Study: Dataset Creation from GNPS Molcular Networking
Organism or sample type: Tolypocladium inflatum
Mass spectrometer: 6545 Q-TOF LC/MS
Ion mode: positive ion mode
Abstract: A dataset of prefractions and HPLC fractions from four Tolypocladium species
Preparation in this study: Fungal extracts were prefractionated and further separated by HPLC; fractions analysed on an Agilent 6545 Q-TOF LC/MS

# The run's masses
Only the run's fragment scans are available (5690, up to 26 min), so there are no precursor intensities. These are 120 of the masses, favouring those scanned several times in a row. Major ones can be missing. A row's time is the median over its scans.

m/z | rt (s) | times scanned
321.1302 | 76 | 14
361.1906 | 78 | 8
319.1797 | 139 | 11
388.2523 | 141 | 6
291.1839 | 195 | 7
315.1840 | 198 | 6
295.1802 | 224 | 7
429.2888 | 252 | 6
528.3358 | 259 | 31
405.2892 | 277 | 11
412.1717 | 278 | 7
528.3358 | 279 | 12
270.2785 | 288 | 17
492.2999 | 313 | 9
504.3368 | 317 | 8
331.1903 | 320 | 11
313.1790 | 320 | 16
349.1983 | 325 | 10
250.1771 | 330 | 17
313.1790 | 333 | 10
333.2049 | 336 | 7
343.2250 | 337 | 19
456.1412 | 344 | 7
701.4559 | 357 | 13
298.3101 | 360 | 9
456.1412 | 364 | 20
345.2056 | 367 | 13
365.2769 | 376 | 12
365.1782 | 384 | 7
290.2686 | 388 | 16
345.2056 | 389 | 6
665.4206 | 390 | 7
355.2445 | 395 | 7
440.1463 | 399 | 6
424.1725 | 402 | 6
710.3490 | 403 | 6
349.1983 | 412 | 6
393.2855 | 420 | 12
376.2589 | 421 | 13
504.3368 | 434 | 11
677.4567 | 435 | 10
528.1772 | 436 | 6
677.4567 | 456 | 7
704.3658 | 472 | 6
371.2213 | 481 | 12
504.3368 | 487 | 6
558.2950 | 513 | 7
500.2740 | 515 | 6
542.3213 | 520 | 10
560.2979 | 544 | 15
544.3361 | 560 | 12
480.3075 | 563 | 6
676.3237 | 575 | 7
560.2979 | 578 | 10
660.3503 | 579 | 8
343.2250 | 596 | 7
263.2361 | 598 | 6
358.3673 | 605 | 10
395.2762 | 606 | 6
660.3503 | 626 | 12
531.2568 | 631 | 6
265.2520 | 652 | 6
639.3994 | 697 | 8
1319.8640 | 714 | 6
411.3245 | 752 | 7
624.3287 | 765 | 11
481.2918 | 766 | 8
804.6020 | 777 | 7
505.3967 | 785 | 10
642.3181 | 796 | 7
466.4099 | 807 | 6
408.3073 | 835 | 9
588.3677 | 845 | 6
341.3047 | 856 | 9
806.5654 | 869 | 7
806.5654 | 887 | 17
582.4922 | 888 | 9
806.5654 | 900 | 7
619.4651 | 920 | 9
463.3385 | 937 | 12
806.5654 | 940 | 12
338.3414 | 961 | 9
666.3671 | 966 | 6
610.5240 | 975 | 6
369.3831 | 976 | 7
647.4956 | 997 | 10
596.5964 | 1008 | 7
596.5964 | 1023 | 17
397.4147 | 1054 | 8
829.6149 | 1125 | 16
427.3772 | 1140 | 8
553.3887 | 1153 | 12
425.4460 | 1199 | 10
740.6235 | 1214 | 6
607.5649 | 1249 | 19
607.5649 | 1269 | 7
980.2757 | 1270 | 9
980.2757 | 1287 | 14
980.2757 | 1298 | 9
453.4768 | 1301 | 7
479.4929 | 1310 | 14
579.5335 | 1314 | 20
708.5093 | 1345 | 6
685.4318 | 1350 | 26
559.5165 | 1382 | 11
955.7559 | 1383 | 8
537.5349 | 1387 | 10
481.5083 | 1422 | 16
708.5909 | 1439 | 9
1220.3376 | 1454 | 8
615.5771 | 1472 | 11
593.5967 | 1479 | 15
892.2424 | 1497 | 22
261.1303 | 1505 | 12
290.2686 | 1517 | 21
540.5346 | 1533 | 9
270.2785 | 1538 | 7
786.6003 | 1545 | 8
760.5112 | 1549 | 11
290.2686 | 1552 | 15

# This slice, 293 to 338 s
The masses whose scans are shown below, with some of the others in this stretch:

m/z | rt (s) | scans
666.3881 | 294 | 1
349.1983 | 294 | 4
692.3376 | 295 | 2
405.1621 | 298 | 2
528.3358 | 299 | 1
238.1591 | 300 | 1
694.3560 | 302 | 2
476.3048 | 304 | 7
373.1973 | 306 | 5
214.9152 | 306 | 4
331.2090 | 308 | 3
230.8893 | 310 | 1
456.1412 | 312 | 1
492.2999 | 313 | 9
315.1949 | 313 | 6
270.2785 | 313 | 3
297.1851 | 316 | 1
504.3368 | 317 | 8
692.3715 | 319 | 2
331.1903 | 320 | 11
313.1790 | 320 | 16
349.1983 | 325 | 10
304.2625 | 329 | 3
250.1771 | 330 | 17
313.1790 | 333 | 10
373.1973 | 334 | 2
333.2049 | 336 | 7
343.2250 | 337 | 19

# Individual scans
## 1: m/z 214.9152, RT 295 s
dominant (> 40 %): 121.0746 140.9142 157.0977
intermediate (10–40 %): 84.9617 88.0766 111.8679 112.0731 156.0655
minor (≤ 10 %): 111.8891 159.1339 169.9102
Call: Likely inorganic or metal-containing ion. A better scan would help confirm this. Confidence 0.78.

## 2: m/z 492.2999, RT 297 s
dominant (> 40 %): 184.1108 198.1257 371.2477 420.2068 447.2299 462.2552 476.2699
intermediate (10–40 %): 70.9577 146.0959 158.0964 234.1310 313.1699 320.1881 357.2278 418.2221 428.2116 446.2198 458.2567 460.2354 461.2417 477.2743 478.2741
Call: Best ion formula, uncertain: C33H38N3O+.

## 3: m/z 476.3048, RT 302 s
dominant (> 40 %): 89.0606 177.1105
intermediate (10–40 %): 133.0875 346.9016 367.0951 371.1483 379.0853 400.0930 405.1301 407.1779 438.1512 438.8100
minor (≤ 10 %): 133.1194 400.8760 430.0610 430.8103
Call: Likely decaethylene glycol, OCCOCCOCCOCCOCCOCCOCCOCCOCCOCCO (C20H42O11, [M+NH4]+).

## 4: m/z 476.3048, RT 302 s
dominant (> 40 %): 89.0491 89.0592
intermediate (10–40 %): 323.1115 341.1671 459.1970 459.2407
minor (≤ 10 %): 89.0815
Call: Likely decaethylene glycol, OCCOCCOCCOCCOCCOCCOCCOCCOCCOCCO (C20H42O11, [M+NH4]+). Much of the strong signal is not assigned to this ion.

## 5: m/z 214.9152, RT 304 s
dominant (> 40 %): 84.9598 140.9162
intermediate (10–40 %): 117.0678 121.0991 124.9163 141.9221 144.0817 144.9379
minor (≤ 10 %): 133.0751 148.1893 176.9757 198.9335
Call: Likely inorganic or metal-containing ion. Confidence 0.80.

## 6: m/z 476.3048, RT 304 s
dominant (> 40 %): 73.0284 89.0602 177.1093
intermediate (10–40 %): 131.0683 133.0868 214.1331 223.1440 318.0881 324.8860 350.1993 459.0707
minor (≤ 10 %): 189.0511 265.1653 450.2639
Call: Likely decaethylene glycol, OCCOCCOCCOCCOCCOCCOCCOCCOCCOCCO (C20H42O11, [M+NH4]+).

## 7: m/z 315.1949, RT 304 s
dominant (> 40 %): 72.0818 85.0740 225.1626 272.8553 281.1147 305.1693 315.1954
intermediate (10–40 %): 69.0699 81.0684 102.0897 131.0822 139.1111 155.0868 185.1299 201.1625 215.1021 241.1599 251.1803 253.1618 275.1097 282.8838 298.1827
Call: Best ion formula, uncertain: C20H27O3+. Much of the strong signal is not assigned to this ion.

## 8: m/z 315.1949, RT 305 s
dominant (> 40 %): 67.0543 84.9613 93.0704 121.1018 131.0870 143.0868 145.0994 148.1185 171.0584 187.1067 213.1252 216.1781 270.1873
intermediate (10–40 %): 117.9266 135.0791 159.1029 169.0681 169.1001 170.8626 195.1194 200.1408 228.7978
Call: Ion formula C20H27O3+; adduct and structure open. Much of the strong signal is not assigned to this ion.

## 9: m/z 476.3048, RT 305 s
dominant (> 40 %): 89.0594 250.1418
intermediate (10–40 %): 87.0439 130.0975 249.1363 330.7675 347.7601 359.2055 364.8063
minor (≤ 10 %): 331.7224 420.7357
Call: Best ion formula, uncertain: C20H46NO11+. Confidence 0.69.
Peaks: m/z 249.1363 C14H19NO3+•; m/z 89.0594 C4H9O2+; m/z 87.0439 C4H7O2+

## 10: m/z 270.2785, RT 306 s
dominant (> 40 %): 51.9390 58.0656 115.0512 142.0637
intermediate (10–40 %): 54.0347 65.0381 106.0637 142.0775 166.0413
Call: Best ion formula, uncertain: C17H36NO+. A better scan would help confirm this.

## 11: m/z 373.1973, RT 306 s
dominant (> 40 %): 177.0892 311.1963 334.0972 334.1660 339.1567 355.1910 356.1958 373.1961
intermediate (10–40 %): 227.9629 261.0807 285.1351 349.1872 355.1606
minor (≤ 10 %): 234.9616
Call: Best ion formula, uncertain: C20H30NaO5+. A better scan would help confirm this.

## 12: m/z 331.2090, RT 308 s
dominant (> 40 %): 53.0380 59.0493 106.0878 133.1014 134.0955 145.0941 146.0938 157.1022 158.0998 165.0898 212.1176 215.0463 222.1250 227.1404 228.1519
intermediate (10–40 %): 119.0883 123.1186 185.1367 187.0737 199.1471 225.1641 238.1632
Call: Low-mass fragments fit 157.1022 C12H13+, 133.1014 C10H13+, 59.0493 C3H7O+, 53.0380 C4H5+.

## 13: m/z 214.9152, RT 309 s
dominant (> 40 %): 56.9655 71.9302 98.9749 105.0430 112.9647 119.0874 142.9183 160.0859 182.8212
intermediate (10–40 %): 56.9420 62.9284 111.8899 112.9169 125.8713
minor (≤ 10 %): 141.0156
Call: Likely inorganic or metal-containing ion. Confidence 0.65.

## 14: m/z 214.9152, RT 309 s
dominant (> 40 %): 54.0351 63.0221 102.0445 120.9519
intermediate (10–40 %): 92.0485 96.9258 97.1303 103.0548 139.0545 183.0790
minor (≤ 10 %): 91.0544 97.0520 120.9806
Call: Likely inorganic or metal-containing ion. A better scan would help confirm this. Confidence 0.78.

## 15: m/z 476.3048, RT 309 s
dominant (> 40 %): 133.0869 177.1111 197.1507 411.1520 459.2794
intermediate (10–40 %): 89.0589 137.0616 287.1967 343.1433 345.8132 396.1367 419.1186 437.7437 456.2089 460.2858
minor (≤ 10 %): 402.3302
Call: Best ion formula, uncertain: C20H46NO11+.

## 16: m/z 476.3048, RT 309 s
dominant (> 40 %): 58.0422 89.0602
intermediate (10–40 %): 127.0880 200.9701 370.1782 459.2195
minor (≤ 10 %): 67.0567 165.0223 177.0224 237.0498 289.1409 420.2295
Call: Likely decaethylene glycol, OCCOCCOCCOCCOCCOCCOCCOCCOCCOCCO (C20H42O11, [M+NH4]+). Confidence 0.83.
Peaks: m/z 89.0602 C4H9O2+
Candidates for C20H42O11 [M+NH4]+, with the chance of each: decaethylene glycol, OCCOCCOCCOCCOCCOCCOCCOCCOCCOCCO (0.83); other (0.17)

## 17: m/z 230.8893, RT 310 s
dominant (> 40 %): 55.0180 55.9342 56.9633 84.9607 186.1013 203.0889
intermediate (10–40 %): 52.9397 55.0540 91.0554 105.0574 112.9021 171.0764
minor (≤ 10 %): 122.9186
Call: Unknown.

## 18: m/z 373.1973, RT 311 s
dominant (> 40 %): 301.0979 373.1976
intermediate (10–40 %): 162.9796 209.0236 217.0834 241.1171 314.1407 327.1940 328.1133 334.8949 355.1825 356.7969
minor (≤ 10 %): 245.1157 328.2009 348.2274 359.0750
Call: Best ion formula, uncertain: C20H30NaO5+.

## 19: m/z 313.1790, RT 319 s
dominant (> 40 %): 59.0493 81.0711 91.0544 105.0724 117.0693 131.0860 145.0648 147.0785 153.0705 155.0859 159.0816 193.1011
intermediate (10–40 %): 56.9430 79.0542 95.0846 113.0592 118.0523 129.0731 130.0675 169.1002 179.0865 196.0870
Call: Ion formula C20H25O3+; adduct and structure open. Confidence 0.99.
Peaks: m/z 193.1011 C15H13+; m/z 179.0865 C14H11+; m/z 159.0816 C11H11O+; m/z 155.0859 C12H11+; m/z 153.0705 C12H9+; m/z 145.0648 C10H9O+; m/z 131.0860 C10H11+; m/z 117.0693 C9H9+; m/z 113.0592 C6H9O2+; m/z 91.0544 C7H7+; m/z 79.0542 C6H7+; m/z 59.0493 C3H7O+
Candidates for C20H24O3 [M+H]+, with the chance of each: trenbolone acetate, CC(=O)OC1CCC2C3CCC4=CC(=O)CCC4=C3C=CC12C (0.09); CC(=O)OC1CCC2C3C=CC4=CC(=O)C=CC4C3CCC12C (0.07); other (0.84)

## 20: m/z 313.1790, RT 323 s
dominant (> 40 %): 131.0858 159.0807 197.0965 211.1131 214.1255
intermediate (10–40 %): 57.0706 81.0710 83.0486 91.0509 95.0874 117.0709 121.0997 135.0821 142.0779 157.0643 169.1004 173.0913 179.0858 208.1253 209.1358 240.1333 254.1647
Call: Ion formula C20H25O3+; adduct and structure open. Confidence 0.99.
Peaks: m/z 211.1131 C15H15O+; m/z 208.1253 C16H16+•; m/z 197.0965 C14H13O+; m/z 179.0858 C14H11+; m/z 159.0807 C11H11O+; m/z 157.0643 C11H9O+; m/z 142.0779 C11H10+•; m/z 131.0858 C10H11+; m/z 117.0709 C9H9+; m/z 83.0486 C5H7O+; m/z 81.0710 C6H9+; m/z 57.0706 C4H9+
Candidates for C20H24O3 [M+H]+, with the chance of each: trenbolone acetate, CC(=O)OC1CCC2C3CCC4=CC(=O)CCC4=C3C=CC12C (0.24); other (0.76)

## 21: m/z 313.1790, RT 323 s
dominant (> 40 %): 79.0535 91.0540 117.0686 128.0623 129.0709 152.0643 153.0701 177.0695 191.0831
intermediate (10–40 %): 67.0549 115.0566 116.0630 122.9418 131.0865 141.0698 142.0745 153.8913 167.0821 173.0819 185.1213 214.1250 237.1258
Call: Ion formula C20H25O3+; adduct and structure open. Confidence 1.00.
Peaks: m/z 153.0701 C12H9+; m/z 141.0698 C11H9+; m/z 131.0865 C10H11+; m/z 129.0709 C10H9+; m/z 128.0623 C10H8+•; m/z 116.0630 C9H8+•; m/z 91.0540 C7H7+; m/z 79.0535 C6H7+; m/z 67.0549 C5H7+
Candidates for C20H24O3 [M+H]+, with the chance of each: trenbolone acetate, CC(=O)OC1CCC2C3CCC4=CC(=O)CCC4=C3C=CC12C (0.24); other (0.76)

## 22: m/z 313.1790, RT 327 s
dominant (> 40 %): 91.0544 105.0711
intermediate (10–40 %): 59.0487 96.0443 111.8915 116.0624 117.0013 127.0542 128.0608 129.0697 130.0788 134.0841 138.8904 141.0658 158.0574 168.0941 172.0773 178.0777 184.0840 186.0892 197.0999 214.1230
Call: Ion formula C20H25O3+; adduct and structure open. Confidence 0.98.
Peaks: m/z 178.0777 C14H10+•; m/z 168.0941 C13H12+•; m/z 130.0788 C10H10+•; m/z 129.0697 C10H9+; m/z 127.0542 C10H7+; m/z 116.0624 C9H8+•; m/z 105.0711 C8H9+; m/z 91.0544 C7H7+; m/z 59.0487 C3H7O+

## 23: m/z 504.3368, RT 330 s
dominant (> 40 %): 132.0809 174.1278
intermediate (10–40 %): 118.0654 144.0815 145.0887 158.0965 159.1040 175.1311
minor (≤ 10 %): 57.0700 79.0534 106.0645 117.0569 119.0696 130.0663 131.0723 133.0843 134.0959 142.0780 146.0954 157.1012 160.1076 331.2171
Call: Low-mass fragments fit 174.1278 C12H16N+, 158.0965 C11H12N+, 144.0815 C10H10N+, 132.0809 C9H10N+, 118.0654 C8H8N+, 57.0700 C4H9+.

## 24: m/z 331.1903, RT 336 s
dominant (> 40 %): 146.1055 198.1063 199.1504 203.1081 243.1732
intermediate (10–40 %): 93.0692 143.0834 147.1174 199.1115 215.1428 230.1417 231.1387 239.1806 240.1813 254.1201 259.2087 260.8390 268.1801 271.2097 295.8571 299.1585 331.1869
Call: Best ion formula, uncertain: C20H27O4+.

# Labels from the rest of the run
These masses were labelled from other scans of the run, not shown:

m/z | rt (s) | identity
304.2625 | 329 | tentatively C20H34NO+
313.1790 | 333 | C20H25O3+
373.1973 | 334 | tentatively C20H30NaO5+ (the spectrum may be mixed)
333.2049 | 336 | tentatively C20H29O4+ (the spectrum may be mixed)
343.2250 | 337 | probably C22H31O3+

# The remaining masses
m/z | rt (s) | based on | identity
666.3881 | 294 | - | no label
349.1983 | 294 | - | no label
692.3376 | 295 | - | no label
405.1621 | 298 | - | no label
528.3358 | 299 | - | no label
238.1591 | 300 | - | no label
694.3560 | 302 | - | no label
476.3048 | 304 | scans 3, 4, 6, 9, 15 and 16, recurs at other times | likely decaethylene glycol, C20H42O11 [M+NH4]+, usually a lab contaminant (perhaps background, or a peak's tail)
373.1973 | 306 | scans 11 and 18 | tentatively C20H30NaO5+
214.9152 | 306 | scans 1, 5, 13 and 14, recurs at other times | probably an inorganic or metal-containing ion (perhaps background, or a peak's tail)
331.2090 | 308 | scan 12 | no label
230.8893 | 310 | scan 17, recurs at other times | no label (perhaps background, or a peak's tail)
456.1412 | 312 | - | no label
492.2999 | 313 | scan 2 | tentatively C33H38N3O+
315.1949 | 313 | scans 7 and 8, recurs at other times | tentatively C20H27O3+ (the spectrum may be mixed) (perhaps background, or a peak's tail)
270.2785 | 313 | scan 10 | tentatively C17H36NO+
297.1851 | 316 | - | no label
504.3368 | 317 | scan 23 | no label
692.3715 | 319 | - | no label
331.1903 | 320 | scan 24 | tentatively C20H27O4+
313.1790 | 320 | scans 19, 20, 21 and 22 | C20H25O3+
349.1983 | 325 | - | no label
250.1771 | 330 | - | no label